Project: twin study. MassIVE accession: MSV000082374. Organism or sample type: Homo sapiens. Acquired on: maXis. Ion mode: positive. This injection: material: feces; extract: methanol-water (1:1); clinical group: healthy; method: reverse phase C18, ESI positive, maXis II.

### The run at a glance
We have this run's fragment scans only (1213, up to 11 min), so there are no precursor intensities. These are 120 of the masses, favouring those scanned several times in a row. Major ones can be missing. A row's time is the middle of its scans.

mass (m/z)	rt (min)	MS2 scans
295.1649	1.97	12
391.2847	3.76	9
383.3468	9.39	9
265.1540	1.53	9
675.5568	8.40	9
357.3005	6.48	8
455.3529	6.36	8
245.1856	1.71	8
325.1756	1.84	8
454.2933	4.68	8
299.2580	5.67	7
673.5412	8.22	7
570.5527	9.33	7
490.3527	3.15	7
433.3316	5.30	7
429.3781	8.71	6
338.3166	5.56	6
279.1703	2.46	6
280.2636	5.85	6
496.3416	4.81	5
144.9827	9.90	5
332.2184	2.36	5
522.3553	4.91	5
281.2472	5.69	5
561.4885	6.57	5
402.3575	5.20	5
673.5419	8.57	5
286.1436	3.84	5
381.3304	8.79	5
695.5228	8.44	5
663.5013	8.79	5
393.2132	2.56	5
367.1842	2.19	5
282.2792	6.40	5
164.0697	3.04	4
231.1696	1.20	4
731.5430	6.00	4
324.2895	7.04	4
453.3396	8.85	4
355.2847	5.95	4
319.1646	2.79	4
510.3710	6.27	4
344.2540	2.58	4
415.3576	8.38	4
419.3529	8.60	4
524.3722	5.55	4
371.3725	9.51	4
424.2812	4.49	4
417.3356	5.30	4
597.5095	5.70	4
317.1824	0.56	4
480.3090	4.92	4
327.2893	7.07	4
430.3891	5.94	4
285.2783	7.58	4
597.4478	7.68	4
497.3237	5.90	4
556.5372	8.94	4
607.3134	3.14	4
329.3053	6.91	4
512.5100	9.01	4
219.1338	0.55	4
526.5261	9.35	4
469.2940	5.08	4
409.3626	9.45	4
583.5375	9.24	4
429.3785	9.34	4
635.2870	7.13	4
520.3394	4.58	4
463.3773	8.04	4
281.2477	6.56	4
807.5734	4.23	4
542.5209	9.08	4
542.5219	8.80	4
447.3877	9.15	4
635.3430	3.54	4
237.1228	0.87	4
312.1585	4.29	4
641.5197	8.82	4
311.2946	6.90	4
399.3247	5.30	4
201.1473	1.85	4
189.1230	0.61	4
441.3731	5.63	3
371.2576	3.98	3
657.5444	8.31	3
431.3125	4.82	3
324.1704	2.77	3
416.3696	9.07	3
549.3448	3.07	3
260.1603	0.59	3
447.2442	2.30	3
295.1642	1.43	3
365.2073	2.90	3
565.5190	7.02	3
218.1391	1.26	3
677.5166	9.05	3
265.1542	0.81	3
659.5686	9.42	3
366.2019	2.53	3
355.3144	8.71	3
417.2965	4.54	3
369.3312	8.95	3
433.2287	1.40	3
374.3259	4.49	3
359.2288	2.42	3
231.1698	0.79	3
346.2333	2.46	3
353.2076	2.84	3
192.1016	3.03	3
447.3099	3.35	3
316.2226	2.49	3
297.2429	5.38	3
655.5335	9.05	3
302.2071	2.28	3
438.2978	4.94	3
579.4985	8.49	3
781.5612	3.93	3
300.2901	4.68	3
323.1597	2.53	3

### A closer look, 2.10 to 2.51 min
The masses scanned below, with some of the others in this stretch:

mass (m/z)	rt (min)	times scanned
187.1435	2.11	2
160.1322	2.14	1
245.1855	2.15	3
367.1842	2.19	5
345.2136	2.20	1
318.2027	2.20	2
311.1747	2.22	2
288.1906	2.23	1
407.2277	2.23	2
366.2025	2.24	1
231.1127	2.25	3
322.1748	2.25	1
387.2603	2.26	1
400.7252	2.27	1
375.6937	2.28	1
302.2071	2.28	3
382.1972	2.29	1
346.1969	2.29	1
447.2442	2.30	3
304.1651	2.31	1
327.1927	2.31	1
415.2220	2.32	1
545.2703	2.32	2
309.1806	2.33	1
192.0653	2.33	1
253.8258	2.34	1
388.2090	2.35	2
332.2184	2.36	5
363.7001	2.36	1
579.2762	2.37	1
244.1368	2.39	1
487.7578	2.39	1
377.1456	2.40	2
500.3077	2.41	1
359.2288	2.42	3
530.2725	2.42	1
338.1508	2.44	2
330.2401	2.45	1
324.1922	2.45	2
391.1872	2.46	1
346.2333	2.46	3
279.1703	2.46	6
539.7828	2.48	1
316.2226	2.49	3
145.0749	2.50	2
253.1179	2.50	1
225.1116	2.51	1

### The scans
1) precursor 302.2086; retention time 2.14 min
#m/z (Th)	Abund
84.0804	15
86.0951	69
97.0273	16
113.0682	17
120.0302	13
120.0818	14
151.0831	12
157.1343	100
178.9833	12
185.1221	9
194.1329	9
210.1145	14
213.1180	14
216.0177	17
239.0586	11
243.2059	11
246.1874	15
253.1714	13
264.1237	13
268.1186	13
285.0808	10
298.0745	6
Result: Best ion formula, uncertain: C14H28N3O4+. A better scan would help confirm this.

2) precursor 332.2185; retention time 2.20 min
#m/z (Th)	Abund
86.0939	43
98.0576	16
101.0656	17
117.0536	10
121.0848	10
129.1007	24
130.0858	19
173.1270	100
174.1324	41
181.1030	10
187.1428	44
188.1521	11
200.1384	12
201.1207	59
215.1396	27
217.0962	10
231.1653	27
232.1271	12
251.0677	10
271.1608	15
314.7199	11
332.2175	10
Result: Best ion formula, uncertain: C15H30N3O5+. Confidence 0.80.
Possible structures for C15H29N3O5 [M+H]+ (probability): Thr-Val-Ile, CCC(C)C(NC(=O)C(NC(=O)C(N)C(C)O)C(C)C)C(=O)O (19%); Ser-Ile-Ile, CCC(C)C(NC(=O)C(NC(=O)C(N)CO)C(C)CC)C(=O)O (12%); Ser-Ile-Leu, CCC(C)C(NC(=O)C(N)CO)C(=O)NC(CC(C)C)C(=O)O (10%); Ser-Leu-Ile, CCC(C)C(NC(=O)C(CC(C)C)NC(=O)C(N)CO)C(=O)O (9%); Thr-Val-Leu, CC(C)CC(NC(=O)C(NC(=O)C(N)C(C)O)C(C)C)C(=O)O (8%); other (42%)
Peaks: 332.2175 precursor; 232.1271 C9H18N3O4+ (loss of C6H12O); 215.1396 C13H17N3+•; 200.1384 C9H18N3O2+ (loss of C6H12O3); 187.1428 C9H19N2O2+ (loss of C6H11NO3); 173.1270 C8H17N2O2+ (loss of C7H13NO3); 130.0858 C6H12NO2+; 129.1007 C6H13N2O+; 121.0848 C5H13O3+; 117.0536 C5H9O3+

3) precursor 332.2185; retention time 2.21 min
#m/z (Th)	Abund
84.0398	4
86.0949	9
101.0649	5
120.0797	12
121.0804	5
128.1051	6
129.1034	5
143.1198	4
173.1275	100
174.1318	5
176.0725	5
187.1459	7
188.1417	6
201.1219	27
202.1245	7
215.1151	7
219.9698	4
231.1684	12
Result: Best ion formula, uncertain: C15H30N3O5+. Confidence 0.55.
Possible structures for C15H29N3O5 [M+H]+ (probability): Ser-Ile-Ile, CCC(C)C(NC(=O)C(NC(=O)C(N)CO)C(C)CC)C(=O)O (14%); Thr-Val-Leu, CC(C)CC(NC(=O)C(NC(=O)C(N)C(C)O)C(C)C)C(=O)O (9%); Ser-Leu-Leu, CC(C)CC(NC(=O)C(CC(C)C)NC(=O)C(N)CO)C(=O)O (8%); Thr-Val-Ile, CCC(C)C(NC(=O)C(NC(=O)C(N)C(C)O)C(C)C)C(=O)O (7%); Ser-Ile-Leu, CCC(C)C(NC(=O)C(N)CO)C(=O)NC(CC(C)C)C(=O)O (6%); other (56%)
Peaks: 231.1684 C11H23N2O3+ (loss of C4H7NO2); 201.1219 C9H17N2O3+ (loss of C6H13NO2); 188.1417 C13H18N+; 173.1275 C8H17N2O2+ (loss of C7H13NO3); 120.0797 C8H10N+

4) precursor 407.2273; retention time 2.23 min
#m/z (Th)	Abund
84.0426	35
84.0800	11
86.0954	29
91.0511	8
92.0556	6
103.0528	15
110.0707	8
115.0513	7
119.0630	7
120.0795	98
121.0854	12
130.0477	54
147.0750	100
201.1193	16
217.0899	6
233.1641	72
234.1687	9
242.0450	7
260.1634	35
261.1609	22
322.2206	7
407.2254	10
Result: [M+H]+ of C20H30N4O5; a weak lead is Phe-Leu-Gln, CC(C)CC(NC(=O)C(N)Cc1ccccc1)C(=O)NC(CCC(N)=O)C(=O)O or something close to it. Confidence 0.52.
Possible structures for C20H30N4O5 [M+H]+ (probability): Phe-Leu-Gln, CC(C)CC(NC(=O)C(N)Cc1ccccc1)C(=O)NC(CCC(N)=O)C(=O)O (41%); Phe-Ile-Gln, CCC(C)C(NC(=O)C(N)Cc1ccccc1)C(=O)NC(CCC(N)=O)C(=O)O (8%); other (51%)
Peaks: 407.2254 precursor; 260.1634 C16H22NO2+ (loss of C4H9N3O3); 233.1641 C14H21N2O+ (loss of C6H10N2O4); 147.0750 C5H11N2O3+; 120.0795 C8H10N+; 110.0707 C5H8N3+; 103.0528 C8H7+; 86.0954 C5H12N+; 84.0800 C5H10N+

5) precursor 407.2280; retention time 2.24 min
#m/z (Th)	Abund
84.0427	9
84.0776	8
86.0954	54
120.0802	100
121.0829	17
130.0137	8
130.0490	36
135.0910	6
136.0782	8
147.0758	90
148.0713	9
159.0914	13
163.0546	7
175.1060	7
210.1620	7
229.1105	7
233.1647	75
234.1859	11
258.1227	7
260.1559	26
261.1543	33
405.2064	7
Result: [M+H]+ of C20H30N4O5; a weak lead is Phe-Leu-Gln, CC(C)CC(NC(=O)C(N)Cc1ccccc1)C(=O)NC(CCC(N)=O)C(=O)O or something close to it. Confidence 0.52.
Possible structures for C20H30N4O5 [M+H]+ (probability): Phe-Leu-Gln, CC(C)CC(NC(=O)C(N)Cc1ccccc1)C(=O)NC(CCC(N)=O)C(=O)O (41%); Phe-Ile-Gln, CCC(C)C(NC(=O)C(N)Cc1ccccc1)C(=O)NC(CCC(N)=O)C(=O)O (8%); other (51%)
Peaks: 261.1543 C10H21N4O4+ (loss of C10H10O); 258.1227 C14H16N3O2+ (loss of C6H15NO3); 233.1647 C14H21N2O+ (loss of C6H10N2O4); 175.1060 C7H15N2O3+; 159.0914 C10H11N2+; 148.0713 C4H10N3O3+; 147.0758 C5H11N2O3+; 135.0910 C8H11N2+; 130.0490 C5H8NO3+; 130.0137 C4H4NO4+; 120.0802 C8H10N+; 86.0954 C5H12N+

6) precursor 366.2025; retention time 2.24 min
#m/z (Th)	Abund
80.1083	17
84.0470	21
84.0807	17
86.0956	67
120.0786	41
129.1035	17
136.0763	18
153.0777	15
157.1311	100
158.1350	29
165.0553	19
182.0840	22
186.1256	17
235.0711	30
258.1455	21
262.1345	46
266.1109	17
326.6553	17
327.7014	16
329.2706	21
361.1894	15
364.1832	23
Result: Best ion formula, uncertain: C18H28N3O5+.

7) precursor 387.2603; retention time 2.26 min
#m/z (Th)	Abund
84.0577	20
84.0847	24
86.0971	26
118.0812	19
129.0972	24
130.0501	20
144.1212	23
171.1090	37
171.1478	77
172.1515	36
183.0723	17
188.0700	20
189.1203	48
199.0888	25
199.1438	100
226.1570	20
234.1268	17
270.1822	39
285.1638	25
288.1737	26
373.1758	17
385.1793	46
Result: Best ion formula, uncertain: C18H35N4O5+.

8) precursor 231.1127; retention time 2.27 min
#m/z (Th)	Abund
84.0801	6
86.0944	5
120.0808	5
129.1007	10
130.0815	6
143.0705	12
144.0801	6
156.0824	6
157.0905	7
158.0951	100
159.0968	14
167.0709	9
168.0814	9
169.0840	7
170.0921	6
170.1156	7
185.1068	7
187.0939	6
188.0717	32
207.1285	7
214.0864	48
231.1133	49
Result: Tentatively Tetrahydroharman-3-carboxylic acid, CC1NC(C(=O)O)Cc2c1[nH]c1ccccc21 (C13H14N2O2, [M+H]+). Confidence 0.70. Likely class: Harmala alkaloids. A better scan would help confirm this.
Possible structures for C13H14N2O2 [M+H]+ (probability): Tetrahydroharman-3-carboxylic acid, CC1NC(C(=O)O)Cc2c1[nH]c1ccccc21 (70%); other (30%)
Peaks: 231.1133 precursor; 214.0864 C13H12NO2+ (loss of NH3); 185.1068 C12H13N2+ (loss of CH2O2); 158.0951 C11H12N+ (loss of C2H3NO2); 144.0801 C10H10N+ (loss of C3H5NO2); 120.0808 C8H10N+ (loss of C5H5NO2); 84.0801 C5H10N+ (loss of C8H5NO2)

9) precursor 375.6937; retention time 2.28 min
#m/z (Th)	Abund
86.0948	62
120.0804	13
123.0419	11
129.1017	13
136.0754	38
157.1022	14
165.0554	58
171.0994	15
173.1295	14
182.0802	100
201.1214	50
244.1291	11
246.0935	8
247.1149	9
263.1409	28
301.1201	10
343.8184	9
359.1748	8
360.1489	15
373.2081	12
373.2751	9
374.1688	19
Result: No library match. No formula scored well. Small ions: 136.0754 C8H10NO+, 129.1017 C6H13N2O+, 120.0804 C8H10N+. Commonly read as 136.0754 (tyrosine immonium), though other structures fit.

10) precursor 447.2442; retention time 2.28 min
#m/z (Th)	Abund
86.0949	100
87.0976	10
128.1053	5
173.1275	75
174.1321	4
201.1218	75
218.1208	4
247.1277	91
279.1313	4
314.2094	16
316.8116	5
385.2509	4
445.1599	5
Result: Likely formula C19H34N4O8 ([M+H]+, ion C19H35N4O8+). Confidence 0.95.
Peaks: 314.2094 C18H26N4O+•; 247.1277 C10H19N2O5+; 201.1218 C9H17N2O3+; 173.1275 C8H17N2O2+

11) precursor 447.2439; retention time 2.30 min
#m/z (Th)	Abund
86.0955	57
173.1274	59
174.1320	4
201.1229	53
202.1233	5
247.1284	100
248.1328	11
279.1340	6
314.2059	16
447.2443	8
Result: Likely formula C19H34N4O8 ([M+H]+, ion C19H35N4O8+). Confidence 0.95.
Peaks: 447.2443 precursor; 314.2059 C15H28N3O4+ (loss of C4H7NO4); 247.1284 C10H19N2O5+; 201.1229 C9H17N2O3+; 173.1274 C8H17N2O2+; 86.0955 C5H12N+

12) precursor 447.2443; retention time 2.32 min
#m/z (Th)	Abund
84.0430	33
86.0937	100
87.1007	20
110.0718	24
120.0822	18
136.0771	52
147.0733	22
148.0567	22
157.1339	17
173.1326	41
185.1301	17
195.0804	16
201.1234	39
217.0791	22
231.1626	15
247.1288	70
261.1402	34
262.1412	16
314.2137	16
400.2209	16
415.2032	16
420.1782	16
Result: The ion is C19H35N4O8+. A better scan would help confirm this.

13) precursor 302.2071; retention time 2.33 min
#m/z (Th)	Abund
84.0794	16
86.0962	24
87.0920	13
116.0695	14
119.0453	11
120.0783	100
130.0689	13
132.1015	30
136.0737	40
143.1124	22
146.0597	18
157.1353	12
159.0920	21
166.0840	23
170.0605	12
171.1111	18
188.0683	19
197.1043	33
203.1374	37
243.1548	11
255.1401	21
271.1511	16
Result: Likely formula C14H27N3O4 ([M+H]+, ion C14H28N3O4+). A better scan would help confirm this. Confidence 0.87.
Possible structures for C14H27N3O4 [M+H]+ (probability): Ala-Leu-Val, CC(C)CC(NC(=O)C(C)N)C(=O)NC(C(=O)O)C(C)C (15%); Ala-Ile-Val, CCC(C)C(NC(=O)C(C)N)C(=O)NC(C(=O)O)C(C)C (8%); Ala-Val-Leu, CC(C)CC(NC(=O)C(NC(=O)C(C)N)C(C)C)C(=O)O (3%); other (74%)
Peaks: 203.1374 C9H19N2O3+ (loss of C5H9NO); 197.1043 C10H15NO3+•; 171.1111 C8H15N2O2+ (loss of C6H13NO2); 146.0597 C9H8NO+; 132.1015 C6H14NO2+ (loss of C8H14N2O2); 119.0453 C3H7N2O3+ (loss of C11H21NO); 116.0695 C5H10NO2+ (loss of C9H18N2O2); 87.0920 C4H11N2+; 86.0962 C5H12N+; 84.0794 C5H10N+

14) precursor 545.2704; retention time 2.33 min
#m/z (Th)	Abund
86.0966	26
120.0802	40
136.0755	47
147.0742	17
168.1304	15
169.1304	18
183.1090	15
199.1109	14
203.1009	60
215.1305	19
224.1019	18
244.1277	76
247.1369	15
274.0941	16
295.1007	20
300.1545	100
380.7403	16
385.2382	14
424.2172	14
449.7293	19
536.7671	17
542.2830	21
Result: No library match. No formula scored well. Small ions: 136.0755 C8H10NO+, 120.0802 C8H10N+, 86.0966 C5H12N+. Commonly read as 136.0755 (tyrosine immonium), 120.0802 (phenylalanine immonium), 86.0966 (leucine or isoleucine immonium), though other structures fit.

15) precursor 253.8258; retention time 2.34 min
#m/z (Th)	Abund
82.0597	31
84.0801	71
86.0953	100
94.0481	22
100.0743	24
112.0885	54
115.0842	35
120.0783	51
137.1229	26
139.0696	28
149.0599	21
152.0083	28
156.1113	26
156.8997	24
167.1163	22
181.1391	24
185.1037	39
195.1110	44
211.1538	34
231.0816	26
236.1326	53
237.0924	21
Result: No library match. No formula scored well.

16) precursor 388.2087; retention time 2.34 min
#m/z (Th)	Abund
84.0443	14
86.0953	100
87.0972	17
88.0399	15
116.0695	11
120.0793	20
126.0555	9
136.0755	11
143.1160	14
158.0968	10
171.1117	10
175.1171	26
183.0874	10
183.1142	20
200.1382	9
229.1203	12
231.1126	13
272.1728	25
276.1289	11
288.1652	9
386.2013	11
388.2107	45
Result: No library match. No formula scored well. Small ions: 136.0755 C8H10NO+, 120.0793 C8H10N+, 116.0695 C5H10NO2+, 86.0953 C5H12N+, 84.0443 C4H6NO+. Commonly read as 120.0793 (phenylalanine immonium), 86.0953 (leucine or isoleucine immonium), though other structures fit.

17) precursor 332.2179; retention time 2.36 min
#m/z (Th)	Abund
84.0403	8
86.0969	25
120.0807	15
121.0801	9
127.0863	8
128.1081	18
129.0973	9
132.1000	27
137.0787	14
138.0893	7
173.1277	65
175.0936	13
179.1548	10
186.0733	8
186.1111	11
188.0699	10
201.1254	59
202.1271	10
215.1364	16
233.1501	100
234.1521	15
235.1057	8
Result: Best ion formula, uncertain: C15H30N3O5+. Confidence 0.80.
Possible structures for C15H29N3O5 [M+H]+ (probability): Ser-Ile-Ile, CCC(C)C(NC(=O)C(NC(=O)C(N)CO)C(C)CC)C(=O)O (14%); Ser-Leu-Leu, CC(C)CC(NC(=O)C(CC(C)C)NC(=O)C(N)CO)C(=O)O (11%); Thr-Val-Leu, CC(C)CC(NC(=O)C(NC(=O)C(N)C(C)O)C(C)C)C(=O)O (9%); Ser-Leu-Ile, CCC(C)C(NC(=O)C(CC(C)C)NC(=O)C(N)CO)C(=O)O (9%); Ser-Ile-Leu, CCC(C)C(NC(=O)C(N)CO)C(=O)NC(CC(C)C)C(=O)O (9%); other (48%)
Peaks: 233.1501 C13H19N3O+•; 201.1254 C14H17O+; 186.1111 C9H16NO3+ (loss of C6H14N2O2); 173.1277 C8H17N2O2+ (loss of C7H13NO3); 127.0863 C6H11N2O+; 120.0807 C8H10N+; 86.0969 C5H12N+

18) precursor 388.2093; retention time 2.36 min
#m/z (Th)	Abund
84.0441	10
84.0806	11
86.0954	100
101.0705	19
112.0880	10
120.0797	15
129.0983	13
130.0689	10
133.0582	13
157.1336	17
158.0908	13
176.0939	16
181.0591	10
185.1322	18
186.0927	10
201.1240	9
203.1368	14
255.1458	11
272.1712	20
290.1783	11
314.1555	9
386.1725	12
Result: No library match. No formula scored well. Small ions: 158.0908 C6H12N3O2+, 157.1336 C8H17N2O+, 120.0797 C8H10N+, 101.0705 C4H9N2O+, 86.0954 C5H12N+, 84.0806 C5H10N+, 84.0441 C4H6NO+. Commonly read as 120.0797 (phenylalanine immonium), 86.0954 (leucine or isoleucine immonium), though other structures fit.

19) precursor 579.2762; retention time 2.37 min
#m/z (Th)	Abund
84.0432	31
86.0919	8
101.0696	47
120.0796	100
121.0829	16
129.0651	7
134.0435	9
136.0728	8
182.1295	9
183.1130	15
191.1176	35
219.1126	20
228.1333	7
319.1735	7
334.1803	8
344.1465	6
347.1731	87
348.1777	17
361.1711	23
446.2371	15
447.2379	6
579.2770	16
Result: Best ion formula, uncertain: C26H39N6O9+. Confidence 0.55.
Peaks: 579.2770 precursor; 361.1711 C14H25N4O7+; 347.1731 C19H25NO5+•; 344.1465 C19H22NO5+; 334.1803 C22H24NO2+; 228.1333 C10H18N3O3+; 219.1126 C12H15N2O2+; 191.1176 C11H15N2O+; 183.1130 C9H15N2O2+; 134.0435 C4H8NO4+; 129.0651 C5H9N2O2+; 120.0796 C8H10N+; 101.0696 C4H9N2O+; 84.0432 C4H6NO+

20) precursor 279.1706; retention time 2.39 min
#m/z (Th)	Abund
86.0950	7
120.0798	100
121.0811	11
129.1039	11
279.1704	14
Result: Likely formula C15H22N2O3 ([M+H]+, ion C15H23N2O3+). A better scan would help confirm this. Confidence 0.89.
Possible structures for C15H22N2O3 [M+H]+ (probability): H-Phe-Leu-OH, CC(C)CC(NC(=O)C(N)Cc1ccccc1)C(=O)O (13%); Phenylalanylisoleucine, CCC(C)C(NC(=O)C(N)Cc1ccccc1)C(=O)O (5%); other (82%)
Peaks: 279.1704 precursor; 120.0798 C8H10N+ (loss of C7H13NO3)

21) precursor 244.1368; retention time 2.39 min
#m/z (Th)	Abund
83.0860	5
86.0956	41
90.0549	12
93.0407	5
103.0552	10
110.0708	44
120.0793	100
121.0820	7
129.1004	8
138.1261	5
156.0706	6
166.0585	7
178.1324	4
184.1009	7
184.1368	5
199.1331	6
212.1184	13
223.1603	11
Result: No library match. No formula scored well. Small ions: 138.1261 C9H16N+, 90.0549 C3H8NO2+, 86.0956 C5H12N+. Commonly read as 86.0956 (leucine or isoleucine immonium), though other structures fit.

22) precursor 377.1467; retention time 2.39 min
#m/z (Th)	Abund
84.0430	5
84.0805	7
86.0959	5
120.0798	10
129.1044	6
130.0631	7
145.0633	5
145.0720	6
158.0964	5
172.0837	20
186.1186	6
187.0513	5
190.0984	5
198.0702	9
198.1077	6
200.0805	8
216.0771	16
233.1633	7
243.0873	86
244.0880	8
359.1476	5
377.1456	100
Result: Tentatively Riboflavin, Cc1cc2nc3c(=O)[nH]c(=O)nc-3n(CC(O)C(O)C(O)CO)c2cc1C (C17H20N4O6, [M+H]+). Confidence 0.56. Likely class: Pteridines and derivatives.
Possible structures for C17H20N4O6 [M+H]+ (probability): Riboflavin, Cc1cc2nc3c(=O)[nH]c(=O)nc-3n(CC(O)C(O)C(O)CO)c2cc1C (56%); Cc1ccc2c(nc3c(=O)[nH]c(=O)nc-3n2CC(O)C(O)C(O)CO)c1C (7%); Cc1cc2nc3[nH]c(=O)n(CC(O)C(O)C(O)CO)c(=O)c3nc2cc1C (4%); other (33%)
Peaks: 377.1456 precursor; 243.0873 C12H11N4O2+ (loss of C5H10O4); 233.1633 C14H21N2O+ (loss of C3N2O5); 216.0771 C13H12O3+•; 200.0805 C11H10N3O+ (loss of C6H11NO5); 198.0702 C4H12N3O6+ (loss of C13H9N); 158.0964 C11H12N+; 145.0720 C4H9N4O2+; 145.0633 C10H9O+; 120.0798 C8H10N+; 86.0959 C5H12N+; 84.0805 C5H10N+

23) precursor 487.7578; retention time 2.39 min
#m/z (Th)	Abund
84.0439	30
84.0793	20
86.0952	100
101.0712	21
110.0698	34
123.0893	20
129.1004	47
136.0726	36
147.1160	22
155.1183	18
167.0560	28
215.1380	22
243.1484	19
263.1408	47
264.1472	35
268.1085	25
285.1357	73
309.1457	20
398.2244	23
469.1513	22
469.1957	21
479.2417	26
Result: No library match. No formula scored well. Small ions: 147.1160 C11H15+, 110.0698 C5H8N3+, 101.0712 C4H9N2O+, 86.0952 C5H12N+, 84.0439 C4H6NO+. Commonly read as 110.0698 (histidine immonium), 86.0952 (leucine or isoleucine immonium), 84.0439 (glutamate or glutamine fragment), though other structures fit.

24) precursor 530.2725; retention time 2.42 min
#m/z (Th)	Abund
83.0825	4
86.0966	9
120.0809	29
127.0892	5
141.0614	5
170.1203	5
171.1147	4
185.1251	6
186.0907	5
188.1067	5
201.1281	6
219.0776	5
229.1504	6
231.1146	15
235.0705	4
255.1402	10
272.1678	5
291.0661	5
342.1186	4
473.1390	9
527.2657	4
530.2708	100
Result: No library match. No formula scored well. Small ions: 120.0809 C8H10N+, 86.0966 C5H12N+. Commonly read as 120.0809 (phenylalanine immonium), 86.0966 (leucine or isoleucine immonium), though other structures fit.

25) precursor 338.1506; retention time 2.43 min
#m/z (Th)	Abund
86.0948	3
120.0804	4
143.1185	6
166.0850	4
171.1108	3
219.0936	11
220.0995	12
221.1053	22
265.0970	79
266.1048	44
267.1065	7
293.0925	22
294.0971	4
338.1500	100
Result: Level 3: C19H19N3O3 | [M+H]+ | Zolpidem carboxylic acid or isomer | c1(-c2ccc(C(=O)O)cc2)nc2ccc(C)cn2c1CC(=O)N(C)C.
Peaks: 338.1500 precursor; 266.1048 C16H14N2O2+•; 265.0970 C16H13N2O2+ (loss of C3H7NO); 221.1053 C15H13N2+ (loss of C4H7NO3); 220.0995 C15H12N2+•

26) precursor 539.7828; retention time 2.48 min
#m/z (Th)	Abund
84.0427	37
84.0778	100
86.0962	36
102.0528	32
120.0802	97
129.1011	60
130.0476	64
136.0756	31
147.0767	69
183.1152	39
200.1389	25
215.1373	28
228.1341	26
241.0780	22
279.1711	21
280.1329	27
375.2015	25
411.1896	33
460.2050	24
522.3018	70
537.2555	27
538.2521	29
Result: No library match. No formula scored well. Small ions: 136.0756 C8H10NO+, 120.0802 C8H10N+, 86.0962 C5H12N+. Commonly read as 136.0756 (tyrosine immonium), 120.0802 (phenylalanine immonium), 86.0962 (leucine or isoleucine immonium), though other structures fit.

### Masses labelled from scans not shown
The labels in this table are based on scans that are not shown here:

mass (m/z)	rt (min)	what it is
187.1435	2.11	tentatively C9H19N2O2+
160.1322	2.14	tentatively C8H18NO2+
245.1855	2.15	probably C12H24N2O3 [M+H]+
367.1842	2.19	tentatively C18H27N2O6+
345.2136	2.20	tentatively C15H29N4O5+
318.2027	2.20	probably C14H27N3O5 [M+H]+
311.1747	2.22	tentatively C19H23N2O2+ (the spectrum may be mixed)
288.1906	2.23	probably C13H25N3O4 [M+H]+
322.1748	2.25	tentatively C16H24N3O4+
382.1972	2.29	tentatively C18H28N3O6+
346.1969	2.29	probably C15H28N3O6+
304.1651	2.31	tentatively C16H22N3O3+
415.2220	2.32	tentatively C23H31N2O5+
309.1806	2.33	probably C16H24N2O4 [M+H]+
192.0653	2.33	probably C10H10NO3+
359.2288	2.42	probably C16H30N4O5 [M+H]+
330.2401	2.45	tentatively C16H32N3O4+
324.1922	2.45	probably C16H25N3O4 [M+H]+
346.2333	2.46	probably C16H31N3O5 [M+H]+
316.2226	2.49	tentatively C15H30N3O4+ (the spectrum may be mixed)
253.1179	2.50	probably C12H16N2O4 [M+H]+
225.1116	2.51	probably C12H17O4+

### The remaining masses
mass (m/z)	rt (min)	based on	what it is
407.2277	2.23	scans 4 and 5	tentatively Phe-Leu-Gln or an isomer, C20H30N4O5 [M+H]+
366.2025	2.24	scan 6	tentatively C18H28N3O5+
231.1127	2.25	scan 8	tentatively Tetrahydroharman-3-carboxylic acid, C13H14N2O2 [M+H]+
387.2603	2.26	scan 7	tentatively C18H35N4O5+
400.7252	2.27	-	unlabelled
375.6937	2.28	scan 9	unlabelled
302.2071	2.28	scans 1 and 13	probably C14H27N3O4 [M+H]+
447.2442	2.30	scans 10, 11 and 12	probably C19H34N4O8 [M+H]+
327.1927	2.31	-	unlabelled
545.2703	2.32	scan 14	unlabelled
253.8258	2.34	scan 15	unlabelled
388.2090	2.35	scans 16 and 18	unlabelled
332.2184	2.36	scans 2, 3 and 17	tentatively C15H30N3O5+
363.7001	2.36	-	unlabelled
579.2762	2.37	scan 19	tentatively C26H39N6O9+
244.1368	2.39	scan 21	unlabelled
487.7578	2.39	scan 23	unlabelled
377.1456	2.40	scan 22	tentatively Riboflavin, C17H20N4O6 [M+H]+
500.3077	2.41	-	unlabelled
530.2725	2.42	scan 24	unlabelled
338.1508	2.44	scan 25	tentatively Zolpidem carboxylic acid or an isomer, C19H19N3O3 [M+H]+
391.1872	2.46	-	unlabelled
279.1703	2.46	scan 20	probably C15H22N2O3 [M+H]+
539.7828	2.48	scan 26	unlabelled
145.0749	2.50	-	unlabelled